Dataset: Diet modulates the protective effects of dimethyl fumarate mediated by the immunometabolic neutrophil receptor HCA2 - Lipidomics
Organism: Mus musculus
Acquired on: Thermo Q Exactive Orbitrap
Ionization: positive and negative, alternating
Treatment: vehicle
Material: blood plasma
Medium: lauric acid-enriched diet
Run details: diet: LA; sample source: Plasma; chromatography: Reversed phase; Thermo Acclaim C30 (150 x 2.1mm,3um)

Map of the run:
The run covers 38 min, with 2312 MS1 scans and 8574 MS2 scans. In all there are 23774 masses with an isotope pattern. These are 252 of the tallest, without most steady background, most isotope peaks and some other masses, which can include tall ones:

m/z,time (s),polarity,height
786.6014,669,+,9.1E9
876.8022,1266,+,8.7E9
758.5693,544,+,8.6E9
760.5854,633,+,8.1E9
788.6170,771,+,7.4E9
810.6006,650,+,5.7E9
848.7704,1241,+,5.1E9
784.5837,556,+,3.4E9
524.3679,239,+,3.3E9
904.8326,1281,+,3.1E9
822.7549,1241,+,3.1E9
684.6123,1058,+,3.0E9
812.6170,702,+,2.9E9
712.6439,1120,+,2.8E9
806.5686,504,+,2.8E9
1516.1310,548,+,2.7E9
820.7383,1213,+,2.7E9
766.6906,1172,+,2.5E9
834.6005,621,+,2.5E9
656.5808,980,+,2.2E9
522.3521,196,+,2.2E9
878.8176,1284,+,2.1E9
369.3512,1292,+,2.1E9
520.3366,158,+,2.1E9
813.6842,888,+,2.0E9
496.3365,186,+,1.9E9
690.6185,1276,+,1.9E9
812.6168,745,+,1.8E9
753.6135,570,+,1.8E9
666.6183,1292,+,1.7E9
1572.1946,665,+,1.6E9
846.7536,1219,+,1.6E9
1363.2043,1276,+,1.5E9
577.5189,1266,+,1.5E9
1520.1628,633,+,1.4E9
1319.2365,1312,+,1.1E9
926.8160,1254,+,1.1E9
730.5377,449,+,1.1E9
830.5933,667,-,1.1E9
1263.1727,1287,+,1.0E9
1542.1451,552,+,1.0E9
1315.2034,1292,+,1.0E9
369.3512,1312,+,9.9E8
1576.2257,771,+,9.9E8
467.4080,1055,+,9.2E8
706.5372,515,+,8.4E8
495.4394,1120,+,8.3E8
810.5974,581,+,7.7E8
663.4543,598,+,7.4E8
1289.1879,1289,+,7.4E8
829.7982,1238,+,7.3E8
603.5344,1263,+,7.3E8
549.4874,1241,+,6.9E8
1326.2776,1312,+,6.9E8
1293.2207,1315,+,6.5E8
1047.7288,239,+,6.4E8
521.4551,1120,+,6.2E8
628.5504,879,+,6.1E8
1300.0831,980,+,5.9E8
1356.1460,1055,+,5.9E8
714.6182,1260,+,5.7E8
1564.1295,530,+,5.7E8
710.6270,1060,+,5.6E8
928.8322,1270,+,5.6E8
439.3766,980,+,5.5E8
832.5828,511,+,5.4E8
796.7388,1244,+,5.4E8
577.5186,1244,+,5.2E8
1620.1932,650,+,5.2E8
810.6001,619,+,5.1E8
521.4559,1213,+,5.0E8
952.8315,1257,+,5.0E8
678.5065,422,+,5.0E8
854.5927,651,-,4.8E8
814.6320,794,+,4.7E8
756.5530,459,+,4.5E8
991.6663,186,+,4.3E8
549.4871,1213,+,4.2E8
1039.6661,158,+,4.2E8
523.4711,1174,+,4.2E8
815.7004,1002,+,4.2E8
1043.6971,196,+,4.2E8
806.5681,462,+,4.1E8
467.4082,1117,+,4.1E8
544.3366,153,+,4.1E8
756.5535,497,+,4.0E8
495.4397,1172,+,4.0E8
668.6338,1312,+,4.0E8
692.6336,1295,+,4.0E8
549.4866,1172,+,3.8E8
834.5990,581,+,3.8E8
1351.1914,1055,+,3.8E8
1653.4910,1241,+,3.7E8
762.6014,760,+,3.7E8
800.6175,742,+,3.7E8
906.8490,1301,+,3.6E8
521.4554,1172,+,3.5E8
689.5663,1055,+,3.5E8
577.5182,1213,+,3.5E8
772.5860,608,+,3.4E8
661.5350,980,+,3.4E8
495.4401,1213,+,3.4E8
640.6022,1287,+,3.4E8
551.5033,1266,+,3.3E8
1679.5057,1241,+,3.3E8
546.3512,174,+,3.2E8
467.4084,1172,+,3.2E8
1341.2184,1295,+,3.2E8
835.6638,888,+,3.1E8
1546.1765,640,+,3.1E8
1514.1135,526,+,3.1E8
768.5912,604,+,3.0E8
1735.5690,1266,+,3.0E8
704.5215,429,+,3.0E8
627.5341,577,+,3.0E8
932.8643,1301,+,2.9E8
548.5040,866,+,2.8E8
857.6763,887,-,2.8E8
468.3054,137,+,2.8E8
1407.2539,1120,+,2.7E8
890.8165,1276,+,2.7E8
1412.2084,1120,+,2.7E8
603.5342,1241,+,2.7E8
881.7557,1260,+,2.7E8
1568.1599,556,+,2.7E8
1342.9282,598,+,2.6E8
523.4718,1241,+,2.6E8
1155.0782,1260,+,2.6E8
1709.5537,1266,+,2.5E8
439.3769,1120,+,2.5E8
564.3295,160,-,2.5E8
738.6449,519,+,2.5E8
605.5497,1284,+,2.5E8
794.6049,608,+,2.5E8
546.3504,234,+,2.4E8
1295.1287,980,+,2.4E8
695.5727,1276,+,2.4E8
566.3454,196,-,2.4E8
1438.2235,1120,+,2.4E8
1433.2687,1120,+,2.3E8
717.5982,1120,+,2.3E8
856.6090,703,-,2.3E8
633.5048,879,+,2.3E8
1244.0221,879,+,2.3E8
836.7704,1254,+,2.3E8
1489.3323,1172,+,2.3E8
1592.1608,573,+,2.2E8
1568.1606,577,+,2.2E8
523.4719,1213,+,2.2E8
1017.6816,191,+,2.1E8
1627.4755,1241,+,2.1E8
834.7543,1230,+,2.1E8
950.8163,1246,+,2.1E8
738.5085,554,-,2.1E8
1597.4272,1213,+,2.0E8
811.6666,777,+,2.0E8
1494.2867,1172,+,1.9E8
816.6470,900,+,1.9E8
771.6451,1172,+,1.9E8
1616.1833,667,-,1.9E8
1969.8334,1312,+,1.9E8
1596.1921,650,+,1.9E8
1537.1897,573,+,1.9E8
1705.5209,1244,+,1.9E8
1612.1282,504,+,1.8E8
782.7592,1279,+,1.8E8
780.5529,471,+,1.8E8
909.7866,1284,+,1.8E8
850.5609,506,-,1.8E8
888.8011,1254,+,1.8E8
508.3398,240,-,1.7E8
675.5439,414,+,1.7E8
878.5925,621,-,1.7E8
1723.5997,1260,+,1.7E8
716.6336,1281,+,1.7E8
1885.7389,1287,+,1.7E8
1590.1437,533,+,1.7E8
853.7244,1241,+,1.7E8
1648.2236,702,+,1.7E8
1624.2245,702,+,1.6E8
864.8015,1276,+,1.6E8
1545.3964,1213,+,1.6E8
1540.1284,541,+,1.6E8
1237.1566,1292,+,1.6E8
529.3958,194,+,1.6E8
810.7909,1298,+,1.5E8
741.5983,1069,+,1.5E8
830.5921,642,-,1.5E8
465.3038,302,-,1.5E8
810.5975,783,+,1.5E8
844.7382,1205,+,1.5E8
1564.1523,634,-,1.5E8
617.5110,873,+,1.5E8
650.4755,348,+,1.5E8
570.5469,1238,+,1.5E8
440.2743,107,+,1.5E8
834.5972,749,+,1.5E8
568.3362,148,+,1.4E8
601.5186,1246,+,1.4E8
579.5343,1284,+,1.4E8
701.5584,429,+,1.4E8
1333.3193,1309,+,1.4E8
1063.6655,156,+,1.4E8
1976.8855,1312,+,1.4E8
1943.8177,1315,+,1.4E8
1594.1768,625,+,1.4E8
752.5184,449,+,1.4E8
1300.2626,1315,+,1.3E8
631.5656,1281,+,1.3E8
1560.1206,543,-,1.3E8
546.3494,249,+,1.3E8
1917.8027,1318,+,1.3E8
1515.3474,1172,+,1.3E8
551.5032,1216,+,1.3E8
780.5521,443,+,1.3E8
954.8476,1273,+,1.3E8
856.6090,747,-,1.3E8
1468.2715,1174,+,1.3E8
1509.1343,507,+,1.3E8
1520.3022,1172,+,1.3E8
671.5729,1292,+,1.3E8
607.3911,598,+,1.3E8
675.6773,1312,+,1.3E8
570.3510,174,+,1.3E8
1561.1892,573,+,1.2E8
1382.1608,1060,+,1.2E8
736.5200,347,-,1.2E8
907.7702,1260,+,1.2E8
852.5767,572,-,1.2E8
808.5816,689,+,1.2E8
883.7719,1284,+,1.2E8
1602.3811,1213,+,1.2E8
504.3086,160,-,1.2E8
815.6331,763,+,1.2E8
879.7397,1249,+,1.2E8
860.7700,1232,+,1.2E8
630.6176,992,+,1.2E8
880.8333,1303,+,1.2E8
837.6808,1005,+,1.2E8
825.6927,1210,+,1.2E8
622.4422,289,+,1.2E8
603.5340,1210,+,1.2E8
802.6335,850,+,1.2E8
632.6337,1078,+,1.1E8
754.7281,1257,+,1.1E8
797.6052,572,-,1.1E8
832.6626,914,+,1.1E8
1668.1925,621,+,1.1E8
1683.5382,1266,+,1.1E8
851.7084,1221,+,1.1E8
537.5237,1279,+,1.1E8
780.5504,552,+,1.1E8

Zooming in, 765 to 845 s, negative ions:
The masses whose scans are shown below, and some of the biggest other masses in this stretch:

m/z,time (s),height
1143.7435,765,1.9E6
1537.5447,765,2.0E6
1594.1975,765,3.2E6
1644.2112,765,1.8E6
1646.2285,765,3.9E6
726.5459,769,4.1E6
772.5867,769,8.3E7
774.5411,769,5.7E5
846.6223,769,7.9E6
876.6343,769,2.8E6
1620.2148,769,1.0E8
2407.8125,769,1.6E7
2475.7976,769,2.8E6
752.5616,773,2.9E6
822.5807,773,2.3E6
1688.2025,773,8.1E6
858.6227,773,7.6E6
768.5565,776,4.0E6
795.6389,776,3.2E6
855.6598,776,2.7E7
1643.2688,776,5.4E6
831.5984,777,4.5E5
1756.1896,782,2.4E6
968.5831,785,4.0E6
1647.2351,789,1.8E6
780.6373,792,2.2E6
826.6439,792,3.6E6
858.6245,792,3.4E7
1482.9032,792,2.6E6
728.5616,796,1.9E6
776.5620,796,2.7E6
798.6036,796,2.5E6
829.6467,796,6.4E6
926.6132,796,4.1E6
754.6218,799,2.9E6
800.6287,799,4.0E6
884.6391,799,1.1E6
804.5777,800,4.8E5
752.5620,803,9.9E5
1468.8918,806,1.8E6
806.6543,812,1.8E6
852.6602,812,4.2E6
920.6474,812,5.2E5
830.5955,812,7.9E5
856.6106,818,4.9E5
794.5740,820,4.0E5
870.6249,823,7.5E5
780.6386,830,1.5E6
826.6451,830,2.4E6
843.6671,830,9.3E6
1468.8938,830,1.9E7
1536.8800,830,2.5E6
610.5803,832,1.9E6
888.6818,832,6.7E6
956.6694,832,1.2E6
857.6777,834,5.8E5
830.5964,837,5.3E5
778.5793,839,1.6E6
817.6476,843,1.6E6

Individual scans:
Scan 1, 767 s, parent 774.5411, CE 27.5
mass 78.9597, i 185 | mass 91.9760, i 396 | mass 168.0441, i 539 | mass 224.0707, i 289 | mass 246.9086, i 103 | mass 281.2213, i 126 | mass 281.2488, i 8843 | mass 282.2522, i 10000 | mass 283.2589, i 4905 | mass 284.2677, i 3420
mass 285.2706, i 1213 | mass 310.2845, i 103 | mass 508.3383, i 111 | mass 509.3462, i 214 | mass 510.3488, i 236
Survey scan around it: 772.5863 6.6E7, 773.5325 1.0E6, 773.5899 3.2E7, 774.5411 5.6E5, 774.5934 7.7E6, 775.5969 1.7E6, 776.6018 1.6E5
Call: Tentative composition C45H77NO7P-. Class: Glycerophospholipids. The spectrum may be mixed.
Annotated peaks: 168.0441 C4H11NO4P-; 281.2488 C18H33O2-

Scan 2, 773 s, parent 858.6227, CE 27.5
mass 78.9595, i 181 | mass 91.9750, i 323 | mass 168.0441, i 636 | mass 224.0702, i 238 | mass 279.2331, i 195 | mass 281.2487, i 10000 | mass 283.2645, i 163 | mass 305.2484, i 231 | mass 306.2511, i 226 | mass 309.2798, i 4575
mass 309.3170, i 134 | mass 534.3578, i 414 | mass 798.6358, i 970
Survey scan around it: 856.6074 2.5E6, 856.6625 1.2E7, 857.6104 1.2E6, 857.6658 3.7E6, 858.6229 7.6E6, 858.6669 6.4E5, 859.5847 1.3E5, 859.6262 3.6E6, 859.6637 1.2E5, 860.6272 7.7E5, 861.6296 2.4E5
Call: Likely formula C46H88NO8P ([M+HCOO]-, ion C47H89NO10P-). Class: Glycerophospholipids.
Annotated peaks: 168.0441 C4H11NO4P-; 281.2487 C18H33O2-; 309.2798 C20H37O2-; 534.3578 C27H53NO7P-

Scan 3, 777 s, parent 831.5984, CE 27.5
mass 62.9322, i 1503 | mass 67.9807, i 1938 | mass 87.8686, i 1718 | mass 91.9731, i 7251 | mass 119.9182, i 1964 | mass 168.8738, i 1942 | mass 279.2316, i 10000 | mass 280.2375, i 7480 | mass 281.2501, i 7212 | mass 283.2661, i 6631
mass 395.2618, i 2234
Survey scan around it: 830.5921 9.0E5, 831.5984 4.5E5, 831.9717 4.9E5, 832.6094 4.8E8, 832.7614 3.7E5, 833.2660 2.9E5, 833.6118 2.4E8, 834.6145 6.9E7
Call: A weak lead: PC 36:2, C44H84NO8P, [M+HCOO]-. What was isolated is the M+1 isotope of that ion. The spectrum may be mixed.

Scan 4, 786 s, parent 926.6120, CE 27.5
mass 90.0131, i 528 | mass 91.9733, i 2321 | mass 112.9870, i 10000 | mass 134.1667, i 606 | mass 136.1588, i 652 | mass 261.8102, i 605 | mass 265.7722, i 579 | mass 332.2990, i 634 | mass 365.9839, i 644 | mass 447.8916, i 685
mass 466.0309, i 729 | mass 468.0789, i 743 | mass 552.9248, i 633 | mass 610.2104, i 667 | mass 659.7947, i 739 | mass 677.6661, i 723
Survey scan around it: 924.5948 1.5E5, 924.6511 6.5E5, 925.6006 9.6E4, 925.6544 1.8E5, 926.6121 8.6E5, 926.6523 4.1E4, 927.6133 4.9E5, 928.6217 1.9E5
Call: The ion is C48H90NNaO12P-. Another ion of the same compound would help confirm this.
Annotated peaks: 112.9870 C2H2NaO4-; 332.2990 C22H38NO-; 677.6661 C46H86NaO-

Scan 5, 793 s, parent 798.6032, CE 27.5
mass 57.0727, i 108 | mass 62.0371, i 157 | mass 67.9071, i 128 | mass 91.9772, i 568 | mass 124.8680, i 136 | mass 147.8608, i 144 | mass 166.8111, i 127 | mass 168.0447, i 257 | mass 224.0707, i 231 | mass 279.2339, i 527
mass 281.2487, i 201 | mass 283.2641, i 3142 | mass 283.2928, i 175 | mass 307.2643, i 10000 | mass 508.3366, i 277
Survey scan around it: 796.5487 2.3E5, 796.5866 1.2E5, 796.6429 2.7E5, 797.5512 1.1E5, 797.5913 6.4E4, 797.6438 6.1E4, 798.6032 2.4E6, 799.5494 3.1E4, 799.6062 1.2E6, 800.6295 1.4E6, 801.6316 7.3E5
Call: Likely formula C45H86NO8P ([M-H]-, ion C45H85NO8P-). Class: Glycerophospholipids.
Structure candidates for C45H86NO8P [M-H]-, most likely first: CCCCCC=CCC=CCCCCCCCCCC(=O)OC(COC(=O)CCCCCCCCCCCCCCCCC)COP(=O)(O)OCCN(C)C, p=18%; CCCCCC=CCC=CCCCCCCCCCC(=O)OCC(COP(=O)(O)OCCN(C)C)OC(=O)CCCCCCCCCCCCCCCCC, p=11%; not listed, p=71%
Annotated peaks: 279.2339 C18H31O2-; 283.2641 C18H35O2-; 307.2643 C20H35O2-

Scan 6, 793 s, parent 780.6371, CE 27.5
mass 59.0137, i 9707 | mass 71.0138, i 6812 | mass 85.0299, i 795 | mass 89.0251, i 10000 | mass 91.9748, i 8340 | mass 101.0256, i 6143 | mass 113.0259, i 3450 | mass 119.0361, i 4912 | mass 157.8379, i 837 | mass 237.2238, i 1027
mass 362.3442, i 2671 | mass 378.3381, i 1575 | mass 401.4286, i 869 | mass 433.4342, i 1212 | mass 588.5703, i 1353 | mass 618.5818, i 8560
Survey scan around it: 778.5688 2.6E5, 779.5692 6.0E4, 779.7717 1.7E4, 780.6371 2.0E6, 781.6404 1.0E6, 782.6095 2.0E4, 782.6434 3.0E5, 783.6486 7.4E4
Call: The ion is C46H86NO8-. Class: Sphingolipids.
Annotated peaks: 59.0137 C2H3O2-; 71.0138 C3H3O2-; 85.0299 C4H5O2-; 89.0251 C3H5O3-; 101.0256 C4H5O3-; 113.0259 C5H5O3-; 119.0361 C4H7O4-; 237.2238 C16H29O-; 362.3442 C24H44NO-; 378.3381 C24H44NO2-; 588.5703 C39H74NO2- (loss of C7H12O6); 618.5818 C40H76NO3- (loss of C6H10O5)

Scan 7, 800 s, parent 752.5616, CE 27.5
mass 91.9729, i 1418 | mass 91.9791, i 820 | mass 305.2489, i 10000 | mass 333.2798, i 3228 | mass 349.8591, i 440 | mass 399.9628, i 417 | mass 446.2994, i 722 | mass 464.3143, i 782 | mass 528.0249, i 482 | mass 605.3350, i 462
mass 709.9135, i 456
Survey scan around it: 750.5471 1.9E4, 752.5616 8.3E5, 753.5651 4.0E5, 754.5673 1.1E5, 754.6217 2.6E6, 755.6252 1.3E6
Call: Likely formula C43H80NO7P ([M-H]-, ion C43H79NO7P-). Class: Glycerophospholipids.
Annotated peaks: 305.2489 C20H33O2-; 333.2798 C22H37O2-; 464.3143 C23H47NO6P-

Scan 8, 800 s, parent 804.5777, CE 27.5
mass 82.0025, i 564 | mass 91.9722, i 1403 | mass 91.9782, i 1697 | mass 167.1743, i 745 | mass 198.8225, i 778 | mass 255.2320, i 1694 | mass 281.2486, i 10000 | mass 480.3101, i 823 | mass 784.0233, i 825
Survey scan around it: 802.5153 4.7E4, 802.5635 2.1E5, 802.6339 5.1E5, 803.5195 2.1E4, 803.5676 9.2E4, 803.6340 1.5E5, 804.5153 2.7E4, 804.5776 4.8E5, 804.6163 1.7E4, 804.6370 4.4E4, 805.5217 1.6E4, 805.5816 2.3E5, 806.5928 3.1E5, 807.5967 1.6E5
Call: Likely the lipid PC 34:1 (C42H82NO8P, [M+HCOO]-). This scan alone may not settle the call.
Annotated peaks: 255.2320 C16H31O2-; 281.2486 C18H33O2-; 480.3101 C23H47NO7P-

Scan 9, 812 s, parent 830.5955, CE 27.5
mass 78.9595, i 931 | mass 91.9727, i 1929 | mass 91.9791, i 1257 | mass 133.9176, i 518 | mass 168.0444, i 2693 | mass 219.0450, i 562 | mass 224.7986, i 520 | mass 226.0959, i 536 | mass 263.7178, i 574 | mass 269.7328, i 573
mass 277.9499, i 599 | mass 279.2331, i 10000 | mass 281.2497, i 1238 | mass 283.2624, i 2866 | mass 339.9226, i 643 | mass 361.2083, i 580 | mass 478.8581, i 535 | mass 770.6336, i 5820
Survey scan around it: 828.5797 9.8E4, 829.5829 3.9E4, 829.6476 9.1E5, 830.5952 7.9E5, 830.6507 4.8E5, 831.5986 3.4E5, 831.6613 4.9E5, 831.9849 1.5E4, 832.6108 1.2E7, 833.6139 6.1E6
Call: The ion is C45H85NO10P-. Class: Glycerophospholipids. This scan alone may not settle the call.
Annotated peaks: 78.9595 O3P-; 168.0444 C4H11NO4P-; 279.2331 C18H31O2-; 281.2497 C18H33O2-

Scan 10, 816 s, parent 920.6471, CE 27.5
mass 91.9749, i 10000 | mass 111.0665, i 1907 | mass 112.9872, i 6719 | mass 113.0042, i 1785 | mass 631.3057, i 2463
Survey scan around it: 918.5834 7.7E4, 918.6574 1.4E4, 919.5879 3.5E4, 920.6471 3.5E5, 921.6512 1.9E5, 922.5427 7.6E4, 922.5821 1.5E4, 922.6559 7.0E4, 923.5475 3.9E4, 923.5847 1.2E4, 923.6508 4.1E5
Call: The ion is C50H89F3NO10-. Another ion of the same compound would help confirm this.
Annotated peaks: 113.0042 C5H2FO2-

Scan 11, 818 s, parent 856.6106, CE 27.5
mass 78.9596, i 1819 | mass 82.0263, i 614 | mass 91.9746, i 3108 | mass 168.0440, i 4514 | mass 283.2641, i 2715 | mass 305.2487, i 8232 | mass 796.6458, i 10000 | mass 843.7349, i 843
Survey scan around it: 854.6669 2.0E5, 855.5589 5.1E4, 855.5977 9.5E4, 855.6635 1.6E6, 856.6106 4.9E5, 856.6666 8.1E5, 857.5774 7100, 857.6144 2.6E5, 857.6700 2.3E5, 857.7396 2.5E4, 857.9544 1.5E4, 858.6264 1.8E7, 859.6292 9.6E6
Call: Tentative composition C47H87NO10P-. Class: Glycerophospholipids. The spectrum may be mixed.
Annotated peaks: 78.9596 O3P-; 168.0440 C4H11NO4P-; 283.2641 C18H35O2-; 305.2487 C20H33O2-

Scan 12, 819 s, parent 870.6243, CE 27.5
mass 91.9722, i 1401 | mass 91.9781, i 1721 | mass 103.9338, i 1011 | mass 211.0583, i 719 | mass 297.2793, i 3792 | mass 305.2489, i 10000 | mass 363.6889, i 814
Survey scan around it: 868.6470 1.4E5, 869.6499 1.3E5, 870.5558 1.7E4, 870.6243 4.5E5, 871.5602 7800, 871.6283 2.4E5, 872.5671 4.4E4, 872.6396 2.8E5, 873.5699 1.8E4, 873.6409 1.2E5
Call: The ion is C48H89NO10P-. Class: Glycerophospholipids.
Annotated peaks: 297.2793 C19H37O2-; 305.2489 C20H33O2-

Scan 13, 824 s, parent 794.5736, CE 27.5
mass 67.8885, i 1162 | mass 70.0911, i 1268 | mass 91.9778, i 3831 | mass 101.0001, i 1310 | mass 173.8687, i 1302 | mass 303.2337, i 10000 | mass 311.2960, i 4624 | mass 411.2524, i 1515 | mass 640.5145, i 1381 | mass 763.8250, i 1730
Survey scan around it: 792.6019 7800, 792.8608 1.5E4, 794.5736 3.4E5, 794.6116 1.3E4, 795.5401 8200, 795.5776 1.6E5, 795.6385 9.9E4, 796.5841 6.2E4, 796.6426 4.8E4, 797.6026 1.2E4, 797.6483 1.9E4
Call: Likely formula C45H82NO8P ([M-H]-, ion C45H81NO8P-).
Annotated peaks: 101.0001 H6O4P-; 303.2337 C20H31O2-; 311.2960 C20H39O2-

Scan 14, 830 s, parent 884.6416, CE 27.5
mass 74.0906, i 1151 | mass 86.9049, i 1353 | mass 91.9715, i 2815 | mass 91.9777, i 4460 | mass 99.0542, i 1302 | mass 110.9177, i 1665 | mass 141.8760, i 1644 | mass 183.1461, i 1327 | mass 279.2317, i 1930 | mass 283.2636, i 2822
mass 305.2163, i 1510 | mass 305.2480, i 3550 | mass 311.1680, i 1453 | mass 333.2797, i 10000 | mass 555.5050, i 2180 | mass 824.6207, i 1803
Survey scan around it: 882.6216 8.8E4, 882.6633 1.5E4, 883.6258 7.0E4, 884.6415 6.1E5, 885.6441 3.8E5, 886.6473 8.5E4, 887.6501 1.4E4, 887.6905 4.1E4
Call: Fragments are those of a phosphatidylcholine. Mass fits PC 18:0_22:3, C48H90NO8P, as [M+HCOO]-. Chain lengths come from the fragments; sn-positions and double-bond positions are open.
Annotated peaks: 279.2317 C18H31O2-; 283.2636 C18H35O2-; 305.2480 C20H33O2-; 311.1680 C20H23O3-; 333.2797 C22H37O2-; 824.6207 C47H87NO8P- (loss of C2H4O2)

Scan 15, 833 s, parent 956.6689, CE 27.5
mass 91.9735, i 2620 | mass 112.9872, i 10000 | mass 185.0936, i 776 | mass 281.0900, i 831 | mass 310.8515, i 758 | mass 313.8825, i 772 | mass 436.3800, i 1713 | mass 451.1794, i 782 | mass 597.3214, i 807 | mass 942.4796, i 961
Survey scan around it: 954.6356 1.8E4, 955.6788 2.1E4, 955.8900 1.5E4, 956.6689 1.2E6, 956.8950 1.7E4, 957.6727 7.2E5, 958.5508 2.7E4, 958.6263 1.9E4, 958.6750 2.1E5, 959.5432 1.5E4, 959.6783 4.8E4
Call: Tentative composition C50H95NNaO14-. Another ion of the same compound would help confirm this.
Annotated peaks: 281.0900 C10H17O9-

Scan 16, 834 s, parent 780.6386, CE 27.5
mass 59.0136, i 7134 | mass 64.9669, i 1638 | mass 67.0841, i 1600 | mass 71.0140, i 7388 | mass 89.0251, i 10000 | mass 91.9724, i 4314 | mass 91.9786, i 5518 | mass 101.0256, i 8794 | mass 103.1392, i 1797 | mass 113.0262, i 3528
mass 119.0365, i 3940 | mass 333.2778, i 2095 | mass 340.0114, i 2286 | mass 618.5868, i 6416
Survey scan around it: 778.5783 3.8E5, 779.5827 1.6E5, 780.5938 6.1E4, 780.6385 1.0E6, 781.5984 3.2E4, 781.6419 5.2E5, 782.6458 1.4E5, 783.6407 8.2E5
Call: Likely formula C46H87NO8 ([M-H]-, ion C46H86NO8-). Class: Sphingolipids.
Annotated peaks: 59.0136 C2H3O2-; 71.0140 C3H3O2-; 89.0251 C3H5O3-; 101.0256 C4H5O3-; 119.0365 C4H7O4-; 618.5868 C40H76NO3- (loss of C6H10O5)

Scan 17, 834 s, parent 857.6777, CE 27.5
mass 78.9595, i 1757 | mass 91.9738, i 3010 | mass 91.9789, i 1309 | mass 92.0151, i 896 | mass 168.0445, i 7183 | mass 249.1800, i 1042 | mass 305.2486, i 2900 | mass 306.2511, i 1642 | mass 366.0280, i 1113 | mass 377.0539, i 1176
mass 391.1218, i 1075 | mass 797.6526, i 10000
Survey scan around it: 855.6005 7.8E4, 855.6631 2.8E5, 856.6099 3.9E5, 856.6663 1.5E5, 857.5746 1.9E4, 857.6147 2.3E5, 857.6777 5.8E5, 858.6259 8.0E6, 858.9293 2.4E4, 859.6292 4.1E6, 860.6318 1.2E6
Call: Fragments are those of a sphingomyelin. Mass fits SM 42:2;O2, C47H93N2O6P, as [M+HCOO]-. Only the total of carbons and double bonds is known.
Annotated peaks: 78.9595 O3P-; 168.0445 C4H11NO4P-; 305.2486 C20H33O2-; 797.6526 C46H90N2O6P- (loss of C2H4O2)

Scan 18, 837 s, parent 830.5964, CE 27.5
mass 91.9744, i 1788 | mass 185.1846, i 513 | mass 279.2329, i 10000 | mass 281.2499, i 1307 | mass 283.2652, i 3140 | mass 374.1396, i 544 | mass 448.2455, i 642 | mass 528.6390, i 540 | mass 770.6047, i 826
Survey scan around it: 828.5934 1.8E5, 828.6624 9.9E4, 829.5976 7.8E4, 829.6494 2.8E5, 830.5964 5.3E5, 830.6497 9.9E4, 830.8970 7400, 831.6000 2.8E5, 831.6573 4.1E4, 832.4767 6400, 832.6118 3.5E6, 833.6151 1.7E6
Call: The ion is C45H85NO10P-. Class: Glycerophospholipids.
Annotated peaks: 279.2329 C18H31O2-; 281.2499 C18H33O2-; 283.2652 C18H35O2-

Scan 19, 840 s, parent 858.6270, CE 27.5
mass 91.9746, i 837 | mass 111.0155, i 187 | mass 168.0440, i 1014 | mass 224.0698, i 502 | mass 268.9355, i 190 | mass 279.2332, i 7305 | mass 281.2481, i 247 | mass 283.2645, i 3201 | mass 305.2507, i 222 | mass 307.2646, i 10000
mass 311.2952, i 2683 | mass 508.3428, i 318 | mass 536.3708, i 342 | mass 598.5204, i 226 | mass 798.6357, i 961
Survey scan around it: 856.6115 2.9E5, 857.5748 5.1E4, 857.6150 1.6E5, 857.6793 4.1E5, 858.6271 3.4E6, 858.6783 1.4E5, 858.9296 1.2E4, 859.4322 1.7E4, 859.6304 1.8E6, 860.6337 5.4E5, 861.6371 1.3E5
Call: Lipid PC 38:2 (C46H88NO8P, [M+HCOO]-); chains and positions are not fixed.
Annotated peaks: 168.0440 C4H11NO4P-; 224.0698 C7H15NO5P-; 279.2332 C18H31O2-; 283.2645 C18H35O2-; 307.2646 C20H35O2-; 311.2952 C20H39O2-

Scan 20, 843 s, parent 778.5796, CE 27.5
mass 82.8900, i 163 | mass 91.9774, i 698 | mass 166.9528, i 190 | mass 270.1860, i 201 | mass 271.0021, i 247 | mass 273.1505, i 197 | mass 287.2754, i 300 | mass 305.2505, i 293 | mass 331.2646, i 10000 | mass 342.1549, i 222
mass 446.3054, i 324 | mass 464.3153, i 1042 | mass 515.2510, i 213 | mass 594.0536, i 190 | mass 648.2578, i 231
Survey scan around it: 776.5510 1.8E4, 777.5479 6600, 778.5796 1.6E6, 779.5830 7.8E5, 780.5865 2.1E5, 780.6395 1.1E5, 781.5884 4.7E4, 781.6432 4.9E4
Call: Lipid PE O-40:5 (C45H82NO7P, [M-H]-); chains and positions are not fixed.
Annotated peaks: 331.2646 C22H35O2-; 464.3153 C23H47NO6P-

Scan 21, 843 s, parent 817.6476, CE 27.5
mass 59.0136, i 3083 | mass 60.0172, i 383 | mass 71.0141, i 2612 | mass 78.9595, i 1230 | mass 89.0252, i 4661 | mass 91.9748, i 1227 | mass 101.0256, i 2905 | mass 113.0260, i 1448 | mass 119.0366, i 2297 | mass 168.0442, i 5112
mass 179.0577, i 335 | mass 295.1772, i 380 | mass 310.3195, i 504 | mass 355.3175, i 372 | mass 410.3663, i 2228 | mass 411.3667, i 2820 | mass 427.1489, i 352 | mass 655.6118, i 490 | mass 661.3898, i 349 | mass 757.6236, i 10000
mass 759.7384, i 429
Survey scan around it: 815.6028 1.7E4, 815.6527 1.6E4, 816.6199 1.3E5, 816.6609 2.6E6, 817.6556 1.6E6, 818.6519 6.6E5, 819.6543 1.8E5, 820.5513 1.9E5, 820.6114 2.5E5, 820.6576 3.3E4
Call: Level 3: SM 39:1;O2 | C44H89N2O6P | [M+HCOO]-. Only the total of carbons and double bonds is known.
Annotated peaks: 59.0136 C2H3O2-; 71.0141 C3H3O2-; 78.9595 O3P-; 89.0252 C3H5O3-; 101.0256 C4H5O3-; 113.0260 C5H5O3-; 119.0366 C4H7O4-; 168.0442 C4H11NO4P-; 410.3663 C25H48NO3-; 411.3667 C29H47O-; 757.6236 C43H86N2O6P- (loss of C2H4O2)

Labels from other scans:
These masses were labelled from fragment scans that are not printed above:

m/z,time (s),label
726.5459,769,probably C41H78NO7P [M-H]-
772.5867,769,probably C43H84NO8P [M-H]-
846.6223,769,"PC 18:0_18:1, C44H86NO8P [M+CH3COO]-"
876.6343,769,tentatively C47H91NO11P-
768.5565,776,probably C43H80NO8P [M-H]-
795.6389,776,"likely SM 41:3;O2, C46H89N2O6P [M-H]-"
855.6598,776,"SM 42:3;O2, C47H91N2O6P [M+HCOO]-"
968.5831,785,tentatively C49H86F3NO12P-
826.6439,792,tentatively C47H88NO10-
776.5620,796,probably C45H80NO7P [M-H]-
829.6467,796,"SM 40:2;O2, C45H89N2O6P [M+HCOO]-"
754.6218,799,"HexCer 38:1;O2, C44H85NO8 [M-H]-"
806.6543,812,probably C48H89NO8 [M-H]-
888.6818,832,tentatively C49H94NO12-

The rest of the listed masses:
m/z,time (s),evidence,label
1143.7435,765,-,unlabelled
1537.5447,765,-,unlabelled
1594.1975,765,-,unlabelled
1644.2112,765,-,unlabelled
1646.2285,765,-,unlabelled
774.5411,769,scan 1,tentatively C45H77NO7P- (the spectrum may be mixed)
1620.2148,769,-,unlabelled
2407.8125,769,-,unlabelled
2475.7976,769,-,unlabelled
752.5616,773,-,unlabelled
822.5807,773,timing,probably [M+Cl]- of the molecule that gives 846.6223 (PC 18:0_18:1)
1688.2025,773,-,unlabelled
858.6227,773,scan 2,probably C46H88NO8P [M+HCOO]-
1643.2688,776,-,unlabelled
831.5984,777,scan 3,perhaps an isotope peak of C45H85NO10P-
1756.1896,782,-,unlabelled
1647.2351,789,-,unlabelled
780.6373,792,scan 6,C46H86NO8-
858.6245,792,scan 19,"PC 38:2, C46H88NO8P [M+HCOO]-"
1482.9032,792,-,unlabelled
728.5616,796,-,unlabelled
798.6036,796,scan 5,probably C45H86NO8P [M-H]-
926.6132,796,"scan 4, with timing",probably [M+HCOO+HCOONa]- of the molecule that gives 858.6245 (PC 38:2)
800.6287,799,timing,probably [M+HCOO]- of the molecule that gives 754.6218 (HexCer 38:1;O2)
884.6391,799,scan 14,"PC 18:0_22:3, C48H90NO8P [M+HCOO]-"
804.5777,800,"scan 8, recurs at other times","likely PC 34:1, C42H82NO8P [M+HCOO]- (perhaps background, or a peak's tail)"
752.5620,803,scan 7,probably C43H80NO7P [M-H]-
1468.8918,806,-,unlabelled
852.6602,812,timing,probably [M+HCOO]- of the molecule that gives 806.6543 (C48H89NO8)
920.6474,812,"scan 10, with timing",probably [M+CF3COO]- of the molecule that gives 806.6543 (C48H89NO8)
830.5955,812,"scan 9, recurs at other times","probably C45H85NO10P- (perhaps background, or a peak's tail)"
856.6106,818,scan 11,tentatively C47H87NO10P- (the spectrum may be mixed)
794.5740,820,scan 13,probably C45H82NO8P [M-H]-
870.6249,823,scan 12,C48H89NO10P-
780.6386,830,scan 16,probably C46H87NO8 [M-H]-
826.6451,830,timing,probably [M+HCOO]- of the molecule that gives 780.6386 (C46H87NO8)
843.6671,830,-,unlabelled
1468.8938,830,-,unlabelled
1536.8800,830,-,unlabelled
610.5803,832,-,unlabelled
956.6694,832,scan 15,tentatively C50H95NNaO14-
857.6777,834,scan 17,"SM 42:2;O2, C47H93N2O6P [M+HCOO]-"
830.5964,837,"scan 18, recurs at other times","C45H85NO10P- (perhaps background, or a peak's tail)"
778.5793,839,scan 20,"PE O-40:5, C45H82NO7P [M-H]-"
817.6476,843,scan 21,"SM 39:1;O2, C44H89N2O6P [M+HCOO]-"

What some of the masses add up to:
- At 769 s, 2 masses probably come from one molecule, PC 18:0_18:1 (C44H86NO8P): 846.6223 [M+CH3COO]- and 822.5807 [M+Cl]-.
- At 792 s, 2 masses probably come from one molecule, PC 38:2 (C46H88NO8P): 858.6245 [M+HCOO]- and 926.6132 [M+HCOO+HCOONa]-.
- At 799 s, 2 masses probably come from one molecule, HexCer 38:1;O2 (C44H85NO8): 754.6218 [M-H]- and 800.6287 [M+HCOO]-.
- At 812 s, 3 masses probably come from one molecule, C48H89NO8: 806.6543 [M-H]-, 852.6602 [M+HCOO]- and 920.6474 [M+CF3COO]-.
- At 830 s, 2 masses probably come from one molecule, C46H87NO8: 780.6386 [M-H]- and 826.6451 [M+HCOO]-.